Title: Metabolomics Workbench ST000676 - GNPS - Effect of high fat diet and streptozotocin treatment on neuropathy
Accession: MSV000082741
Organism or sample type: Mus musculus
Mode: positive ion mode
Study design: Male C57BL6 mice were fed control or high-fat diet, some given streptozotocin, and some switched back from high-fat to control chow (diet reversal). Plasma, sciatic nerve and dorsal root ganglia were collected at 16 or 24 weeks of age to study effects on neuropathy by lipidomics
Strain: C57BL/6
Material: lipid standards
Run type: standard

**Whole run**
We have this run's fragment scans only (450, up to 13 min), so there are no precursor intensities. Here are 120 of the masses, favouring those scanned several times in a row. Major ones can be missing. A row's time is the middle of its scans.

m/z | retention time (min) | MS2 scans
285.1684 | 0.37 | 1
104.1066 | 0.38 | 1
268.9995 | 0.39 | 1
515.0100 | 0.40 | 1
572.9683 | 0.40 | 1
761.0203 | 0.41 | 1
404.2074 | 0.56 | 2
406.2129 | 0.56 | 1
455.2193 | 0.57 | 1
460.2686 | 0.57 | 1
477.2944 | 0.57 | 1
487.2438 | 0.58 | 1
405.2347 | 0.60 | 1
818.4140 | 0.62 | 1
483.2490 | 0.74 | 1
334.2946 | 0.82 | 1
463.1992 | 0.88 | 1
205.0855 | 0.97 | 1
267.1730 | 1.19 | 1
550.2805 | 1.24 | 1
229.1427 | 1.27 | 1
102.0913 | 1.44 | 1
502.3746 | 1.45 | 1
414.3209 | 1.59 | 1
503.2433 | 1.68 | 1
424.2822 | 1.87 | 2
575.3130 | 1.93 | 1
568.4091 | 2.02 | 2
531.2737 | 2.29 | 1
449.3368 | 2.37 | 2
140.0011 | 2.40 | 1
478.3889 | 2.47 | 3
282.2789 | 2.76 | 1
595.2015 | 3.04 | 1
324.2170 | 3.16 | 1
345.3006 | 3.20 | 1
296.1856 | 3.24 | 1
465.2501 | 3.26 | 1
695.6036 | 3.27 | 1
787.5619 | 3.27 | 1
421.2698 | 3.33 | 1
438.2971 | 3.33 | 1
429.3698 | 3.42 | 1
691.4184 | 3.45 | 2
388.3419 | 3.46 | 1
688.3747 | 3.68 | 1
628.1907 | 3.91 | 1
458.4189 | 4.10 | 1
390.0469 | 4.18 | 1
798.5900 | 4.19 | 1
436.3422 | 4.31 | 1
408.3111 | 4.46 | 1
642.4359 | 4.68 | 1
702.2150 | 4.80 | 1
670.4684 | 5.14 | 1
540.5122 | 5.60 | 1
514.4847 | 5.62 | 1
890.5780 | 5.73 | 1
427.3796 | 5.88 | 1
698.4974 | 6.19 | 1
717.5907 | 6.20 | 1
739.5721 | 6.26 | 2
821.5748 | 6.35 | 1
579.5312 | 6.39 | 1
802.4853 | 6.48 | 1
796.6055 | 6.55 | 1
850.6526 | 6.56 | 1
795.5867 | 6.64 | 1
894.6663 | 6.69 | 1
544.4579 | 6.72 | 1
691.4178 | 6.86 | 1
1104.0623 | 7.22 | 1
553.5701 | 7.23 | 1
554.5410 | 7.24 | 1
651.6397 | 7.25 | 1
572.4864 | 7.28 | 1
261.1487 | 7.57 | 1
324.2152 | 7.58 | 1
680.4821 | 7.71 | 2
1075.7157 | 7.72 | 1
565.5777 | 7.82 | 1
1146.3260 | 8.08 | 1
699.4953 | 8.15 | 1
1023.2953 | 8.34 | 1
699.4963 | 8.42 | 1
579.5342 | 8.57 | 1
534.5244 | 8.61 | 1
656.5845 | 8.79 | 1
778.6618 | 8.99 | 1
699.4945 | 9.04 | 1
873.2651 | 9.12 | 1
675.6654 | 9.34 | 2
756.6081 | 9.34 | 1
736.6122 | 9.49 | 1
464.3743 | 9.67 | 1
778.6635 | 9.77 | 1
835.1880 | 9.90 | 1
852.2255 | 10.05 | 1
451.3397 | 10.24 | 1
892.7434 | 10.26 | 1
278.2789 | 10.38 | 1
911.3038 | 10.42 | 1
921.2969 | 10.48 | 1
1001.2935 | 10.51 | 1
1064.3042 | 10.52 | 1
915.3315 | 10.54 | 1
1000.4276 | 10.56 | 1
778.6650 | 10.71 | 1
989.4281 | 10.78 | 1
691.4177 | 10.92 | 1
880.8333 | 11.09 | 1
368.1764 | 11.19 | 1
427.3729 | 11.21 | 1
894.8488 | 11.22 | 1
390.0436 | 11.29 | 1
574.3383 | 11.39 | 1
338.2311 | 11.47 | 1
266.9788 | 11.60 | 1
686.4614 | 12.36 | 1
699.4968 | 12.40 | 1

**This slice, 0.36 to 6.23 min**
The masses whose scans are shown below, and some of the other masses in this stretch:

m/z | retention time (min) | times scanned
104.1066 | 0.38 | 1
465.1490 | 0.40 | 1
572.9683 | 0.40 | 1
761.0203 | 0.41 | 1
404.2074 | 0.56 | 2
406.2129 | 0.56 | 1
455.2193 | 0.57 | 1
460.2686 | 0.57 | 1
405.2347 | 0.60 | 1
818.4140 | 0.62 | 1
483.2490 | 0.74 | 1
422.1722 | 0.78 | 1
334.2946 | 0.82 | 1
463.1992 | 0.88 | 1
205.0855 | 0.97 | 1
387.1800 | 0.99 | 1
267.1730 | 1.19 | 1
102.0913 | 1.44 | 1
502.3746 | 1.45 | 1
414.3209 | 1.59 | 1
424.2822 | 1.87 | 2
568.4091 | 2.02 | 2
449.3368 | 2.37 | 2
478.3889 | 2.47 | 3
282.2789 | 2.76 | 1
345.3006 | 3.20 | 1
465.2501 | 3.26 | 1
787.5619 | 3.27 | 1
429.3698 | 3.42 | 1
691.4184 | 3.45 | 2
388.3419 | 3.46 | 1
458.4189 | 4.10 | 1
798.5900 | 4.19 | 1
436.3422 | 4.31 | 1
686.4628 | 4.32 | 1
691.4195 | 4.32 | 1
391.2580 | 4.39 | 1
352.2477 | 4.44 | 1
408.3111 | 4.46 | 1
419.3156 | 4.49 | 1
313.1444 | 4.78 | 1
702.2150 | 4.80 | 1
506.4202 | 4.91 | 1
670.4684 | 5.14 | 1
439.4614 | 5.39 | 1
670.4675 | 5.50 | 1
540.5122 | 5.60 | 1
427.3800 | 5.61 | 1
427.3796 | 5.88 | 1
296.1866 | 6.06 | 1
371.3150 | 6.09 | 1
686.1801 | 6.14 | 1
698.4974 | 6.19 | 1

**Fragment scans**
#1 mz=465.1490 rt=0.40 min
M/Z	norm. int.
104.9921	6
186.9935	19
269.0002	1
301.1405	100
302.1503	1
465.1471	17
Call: Ranked ion formulas (unconfirmed): C16H30KN2O11+, score 0.11. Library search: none.

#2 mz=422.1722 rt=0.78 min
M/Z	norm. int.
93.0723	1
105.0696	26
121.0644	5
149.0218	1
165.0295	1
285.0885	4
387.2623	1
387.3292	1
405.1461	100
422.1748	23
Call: Ranked ion formulas (unconfirmed): C18H29N3NaO5S+, score 0.74; C20H25FN3O6+, score 0.25. The first would be C18H29N3O5S as [M+Na]+. Under C18H29N3NaO5S+: assigned ions: 405.1461 C18H26N2NaO5S+, 121.0644 C8H9O+, 105.0696 C8H9+. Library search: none.

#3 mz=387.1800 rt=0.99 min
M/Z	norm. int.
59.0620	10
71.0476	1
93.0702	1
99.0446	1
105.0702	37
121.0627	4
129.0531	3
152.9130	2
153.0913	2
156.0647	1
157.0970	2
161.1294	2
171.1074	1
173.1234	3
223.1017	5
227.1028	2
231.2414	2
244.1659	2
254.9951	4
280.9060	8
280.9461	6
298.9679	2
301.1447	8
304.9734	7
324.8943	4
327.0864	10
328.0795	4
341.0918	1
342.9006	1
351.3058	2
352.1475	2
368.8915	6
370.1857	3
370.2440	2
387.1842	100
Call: Fragments with one fitting formula: 157.0970 C7H13N2O2+, 153.0913 C9H13O2+, 105.0702 C8H9+. Formula: undetermined. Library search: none.

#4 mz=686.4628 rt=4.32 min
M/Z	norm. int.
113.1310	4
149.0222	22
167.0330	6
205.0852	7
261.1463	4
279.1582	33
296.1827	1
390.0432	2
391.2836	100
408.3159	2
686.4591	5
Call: Tentative composition C40H64NO8+. This ion alone may not settle the call. Confidence 0.87.
Peak assignments:
- 686.4591 C40H64NO8+ (precursor)
- 391.2836 C24H39O4+
- 279.1582 C16H23O4+
- 205.0852 C12H13O3+
- 167.0330 C8H7O4+
- 149.0222 C8H5O3+

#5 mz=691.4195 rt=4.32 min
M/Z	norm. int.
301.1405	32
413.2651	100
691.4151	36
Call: Tentative composition C40H60NaO8+. Confidence 0.89.
Peak assignments:
- 691.4151 C40H60NaO8+ (precursor)
- 413.2651 C24H38NaO4+
- 301.1405 C16H22NaO4+

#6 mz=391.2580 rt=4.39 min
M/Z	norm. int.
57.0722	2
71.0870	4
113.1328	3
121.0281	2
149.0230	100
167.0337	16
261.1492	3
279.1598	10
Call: Ranked ion formulas (unconfirmed): C22H35N2O4+, score 0.18. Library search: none.

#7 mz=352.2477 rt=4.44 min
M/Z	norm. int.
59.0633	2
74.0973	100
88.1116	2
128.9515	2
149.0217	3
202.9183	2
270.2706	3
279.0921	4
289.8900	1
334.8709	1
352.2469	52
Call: The ion is C20H34NO4+. A better scan would help confirm this.

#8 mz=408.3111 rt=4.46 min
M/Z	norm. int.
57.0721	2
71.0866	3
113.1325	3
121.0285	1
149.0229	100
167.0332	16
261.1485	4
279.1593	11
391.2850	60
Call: C24H42NO4+; most likely C24H38O4 as [M+NH4]+. No structure assigned. Confidence 0.87.
Peak assignments:
- 391.2850 C24H39O4+
- 279.1593 C16H23O4+
- 167.0332 C8H7O4+
- 149.0229 C8H5O3+

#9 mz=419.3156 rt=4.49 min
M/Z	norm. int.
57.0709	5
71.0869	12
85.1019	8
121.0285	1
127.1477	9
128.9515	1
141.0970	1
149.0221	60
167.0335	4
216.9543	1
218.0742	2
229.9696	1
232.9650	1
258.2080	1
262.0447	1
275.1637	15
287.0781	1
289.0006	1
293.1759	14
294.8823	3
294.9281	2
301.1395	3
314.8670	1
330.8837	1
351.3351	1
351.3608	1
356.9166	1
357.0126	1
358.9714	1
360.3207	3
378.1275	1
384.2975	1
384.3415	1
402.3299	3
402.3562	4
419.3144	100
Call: C26H43O4+; most likely C26H42O4 as [M+H]+. No structure assigned. A better scan would help confirm this. Confidence 0.84.
Structure candidates for C26H42O4 [M+H]+, most likely first:
- Diisononyl phthalate, CC(C)CCCCCCOC(=O)c1ccccc1C(=O)OCCCCCCC(C)C 0.25
- Bis(3,5,5-trimethylhexyl) phthalate, CC(CCOC(=O)c1ccccc1C(=O)OCCC(C)CC(C)(C)C)CC(C)(C)C 0.04
- bis(4,5-dimethylheptyl) benzene-1,2-dicarboxylate, CCC(C)C(C)CCCOC(=O)c1ccccc1C(=O)OCCCC(C)C(C)CC 0.04
- something else 0.67
Peak assignments:
- 419.3144 C26H43O4+ (precursor)
- 275.1637 C17H23O3+
- 167.0335 C8H7O4+
- 149.0221 C8H5O3+
- 127.1477 C9H19+
- 85.1019 C6H13+

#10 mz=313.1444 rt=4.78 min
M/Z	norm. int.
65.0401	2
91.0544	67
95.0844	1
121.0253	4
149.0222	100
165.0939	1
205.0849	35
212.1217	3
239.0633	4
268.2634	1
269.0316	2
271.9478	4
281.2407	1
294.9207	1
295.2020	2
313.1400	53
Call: Ranked ion formulas (unconfirmed): C19H21O4+, score 0.80. The first would be C19H20O4 as [M+H]+. Under C19H21O4+: assigned ions: 205.0849 C12H13O3+, 149.0222 C8H5O3+, 91.0544 C7H7+. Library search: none.

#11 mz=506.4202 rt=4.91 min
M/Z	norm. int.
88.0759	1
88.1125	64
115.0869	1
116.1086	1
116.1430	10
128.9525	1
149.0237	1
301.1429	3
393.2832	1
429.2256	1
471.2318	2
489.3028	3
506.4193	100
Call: Ranked ion formulas (unconfirmed): C31H56NO4+, score 0.85. Under C31H56NO4+: peaks explained: 116.1430 C7H18N+, 88.1125 C5H14N+. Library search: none.

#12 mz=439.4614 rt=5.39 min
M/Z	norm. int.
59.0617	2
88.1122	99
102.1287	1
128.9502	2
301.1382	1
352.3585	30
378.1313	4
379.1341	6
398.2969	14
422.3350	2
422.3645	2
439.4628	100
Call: The ion is C28H59N2O+. A better scan would help confirm this. Confidence 0.91.
Peak assignments:
- 439.4628 C28H59N2O+ (precursor)
- 88.1122 C5H14N+

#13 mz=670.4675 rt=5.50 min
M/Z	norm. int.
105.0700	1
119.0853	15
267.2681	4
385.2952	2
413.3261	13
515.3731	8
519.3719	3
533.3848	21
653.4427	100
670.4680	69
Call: Tentative composition C40H64NO7+.

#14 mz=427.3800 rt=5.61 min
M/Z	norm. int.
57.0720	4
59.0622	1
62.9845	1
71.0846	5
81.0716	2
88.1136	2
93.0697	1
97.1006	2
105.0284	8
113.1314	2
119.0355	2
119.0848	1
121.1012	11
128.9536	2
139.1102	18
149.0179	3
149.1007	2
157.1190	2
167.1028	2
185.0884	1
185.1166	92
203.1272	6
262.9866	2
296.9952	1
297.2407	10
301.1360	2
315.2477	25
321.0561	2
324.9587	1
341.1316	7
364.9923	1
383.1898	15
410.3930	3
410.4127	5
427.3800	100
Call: Fragments with one fitting formula: 121.1012 C9H13+, 71.0846 C5H11+. Ranked ion formulas (unconfirmed): C26H51O4+, score 0.37. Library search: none.

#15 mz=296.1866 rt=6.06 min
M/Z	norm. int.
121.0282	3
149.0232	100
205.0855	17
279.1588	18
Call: Tentatively Dibutyl phthalate, CCCCOC(=O)c1ccccc1C(=O)OCCCC or a related isomer (C16H22O4, [M+NH4]+). Confidence 0.53. Class: Benzene and substituted derivatives.
Peak assignments:
- 279.1588 C16H23O4+
- 149.0232 C8H5O3+

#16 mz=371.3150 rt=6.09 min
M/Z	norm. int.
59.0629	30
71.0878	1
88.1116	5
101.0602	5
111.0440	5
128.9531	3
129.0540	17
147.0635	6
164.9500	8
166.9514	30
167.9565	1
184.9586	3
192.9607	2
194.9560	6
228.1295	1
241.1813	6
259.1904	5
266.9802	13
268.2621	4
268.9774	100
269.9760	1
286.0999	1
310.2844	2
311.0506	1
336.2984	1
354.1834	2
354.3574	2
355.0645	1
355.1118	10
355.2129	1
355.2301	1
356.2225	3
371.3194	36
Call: Tentative composition C22H43O4+. The call may need more than this one scan. Some main peaks are unassigned, so the spectrum may be mixed.

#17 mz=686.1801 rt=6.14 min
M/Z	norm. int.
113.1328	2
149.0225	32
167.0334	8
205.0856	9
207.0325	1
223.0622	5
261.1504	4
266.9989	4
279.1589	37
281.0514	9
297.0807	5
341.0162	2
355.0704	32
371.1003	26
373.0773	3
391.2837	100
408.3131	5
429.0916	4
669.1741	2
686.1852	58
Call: Likely siloxane background ion. A better scan would help confirm this. Confidence 0.93.

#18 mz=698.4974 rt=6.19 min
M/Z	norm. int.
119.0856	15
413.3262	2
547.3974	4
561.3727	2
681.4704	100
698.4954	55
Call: Tentative composition C42H68NO7+. Confidence 0.58.
Structure candidates for C42H64O7 [M+NH4]+, most likely first:
- CCCCCCCCCCCCCCCCCC(=O)OCC(O)C1OC(c2ccc(C)c(C)c2)OC2COC(c3ccc(C)c(C)c3)OC21 0.14
- something else 0.86
Peak assignments:
- 698.4954 C42H68NO7+ (precursor)
- 681.4704 C42H65O7+
- 119.0856 C9H11+

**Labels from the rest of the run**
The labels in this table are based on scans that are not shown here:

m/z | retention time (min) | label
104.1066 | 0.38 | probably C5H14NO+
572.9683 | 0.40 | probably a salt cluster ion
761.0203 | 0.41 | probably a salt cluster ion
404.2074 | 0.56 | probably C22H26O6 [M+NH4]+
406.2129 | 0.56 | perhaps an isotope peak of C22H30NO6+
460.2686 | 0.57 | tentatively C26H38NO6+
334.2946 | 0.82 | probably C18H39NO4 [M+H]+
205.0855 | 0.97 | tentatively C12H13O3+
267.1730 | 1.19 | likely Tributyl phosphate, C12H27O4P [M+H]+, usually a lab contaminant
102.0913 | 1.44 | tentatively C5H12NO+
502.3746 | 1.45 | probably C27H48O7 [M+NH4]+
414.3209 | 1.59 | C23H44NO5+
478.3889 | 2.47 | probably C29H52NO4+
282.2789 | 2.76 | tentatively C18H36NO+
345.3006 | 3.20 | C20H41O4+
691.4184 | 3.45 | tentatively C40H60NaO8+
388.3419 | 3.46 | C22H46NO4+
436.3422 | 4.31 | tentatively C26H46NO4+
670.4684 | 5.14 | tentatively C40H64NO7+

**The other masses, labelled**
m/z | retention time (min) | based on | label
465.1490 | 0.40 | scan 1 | unlabelled
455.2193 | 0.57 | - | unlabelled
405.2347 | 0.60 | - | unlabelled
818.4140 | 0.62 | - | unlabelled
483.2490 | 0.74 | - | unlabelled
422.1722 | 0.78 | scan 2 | unlabelled
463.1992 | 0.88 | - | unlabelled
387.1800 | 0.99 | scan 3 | unlabelled
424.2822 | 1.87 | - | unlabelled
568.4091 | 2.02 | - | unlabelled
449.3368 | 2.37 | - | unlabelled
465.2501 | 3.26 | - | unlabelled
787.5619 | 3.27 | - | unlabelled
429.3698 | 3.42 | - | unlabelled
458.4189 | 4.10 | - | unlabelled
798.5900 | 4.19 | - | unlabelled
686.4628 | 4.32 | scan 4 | tentatively C40H64NO8+
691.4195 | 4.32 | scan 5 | tentatively C40H60NaO8+
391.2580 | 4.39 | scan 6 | unlabelled
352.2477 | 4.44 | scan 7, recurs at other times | probably C20H34NO4+ (perhaps background, or a peak's tail)
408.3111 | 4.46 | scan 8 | probably C24H38O4 [M+NH4]+
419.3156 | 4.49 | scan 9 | probably C26H42O4 [M+H]+
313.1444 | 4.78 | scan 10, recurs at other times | unlabelled (perhaps background, or a peak's tail)
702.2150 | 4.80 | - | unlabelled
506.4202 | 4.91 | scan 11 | unlabelled
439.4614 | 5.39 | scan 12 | probably C28H59N2O+
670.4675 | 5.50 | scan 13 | tentatively C40H64NO7+
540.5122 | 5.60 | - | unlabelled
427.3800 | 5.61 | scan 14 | unlabelled
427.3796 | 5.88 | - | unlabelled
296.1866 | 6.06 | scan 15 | tentatively Dibutyl phthalate or an isomer, C16H22O4 [M+NH4]+, usually a lab contaminant
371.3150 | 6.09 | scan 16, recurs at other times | tentatively C22H43O4+ (the spectrum may be mixed) (perhaps background, or a peak's tail)
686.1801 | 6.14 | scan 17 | probably a siloxane background ion
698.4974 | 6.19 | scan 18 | tentatively C42H68NO7+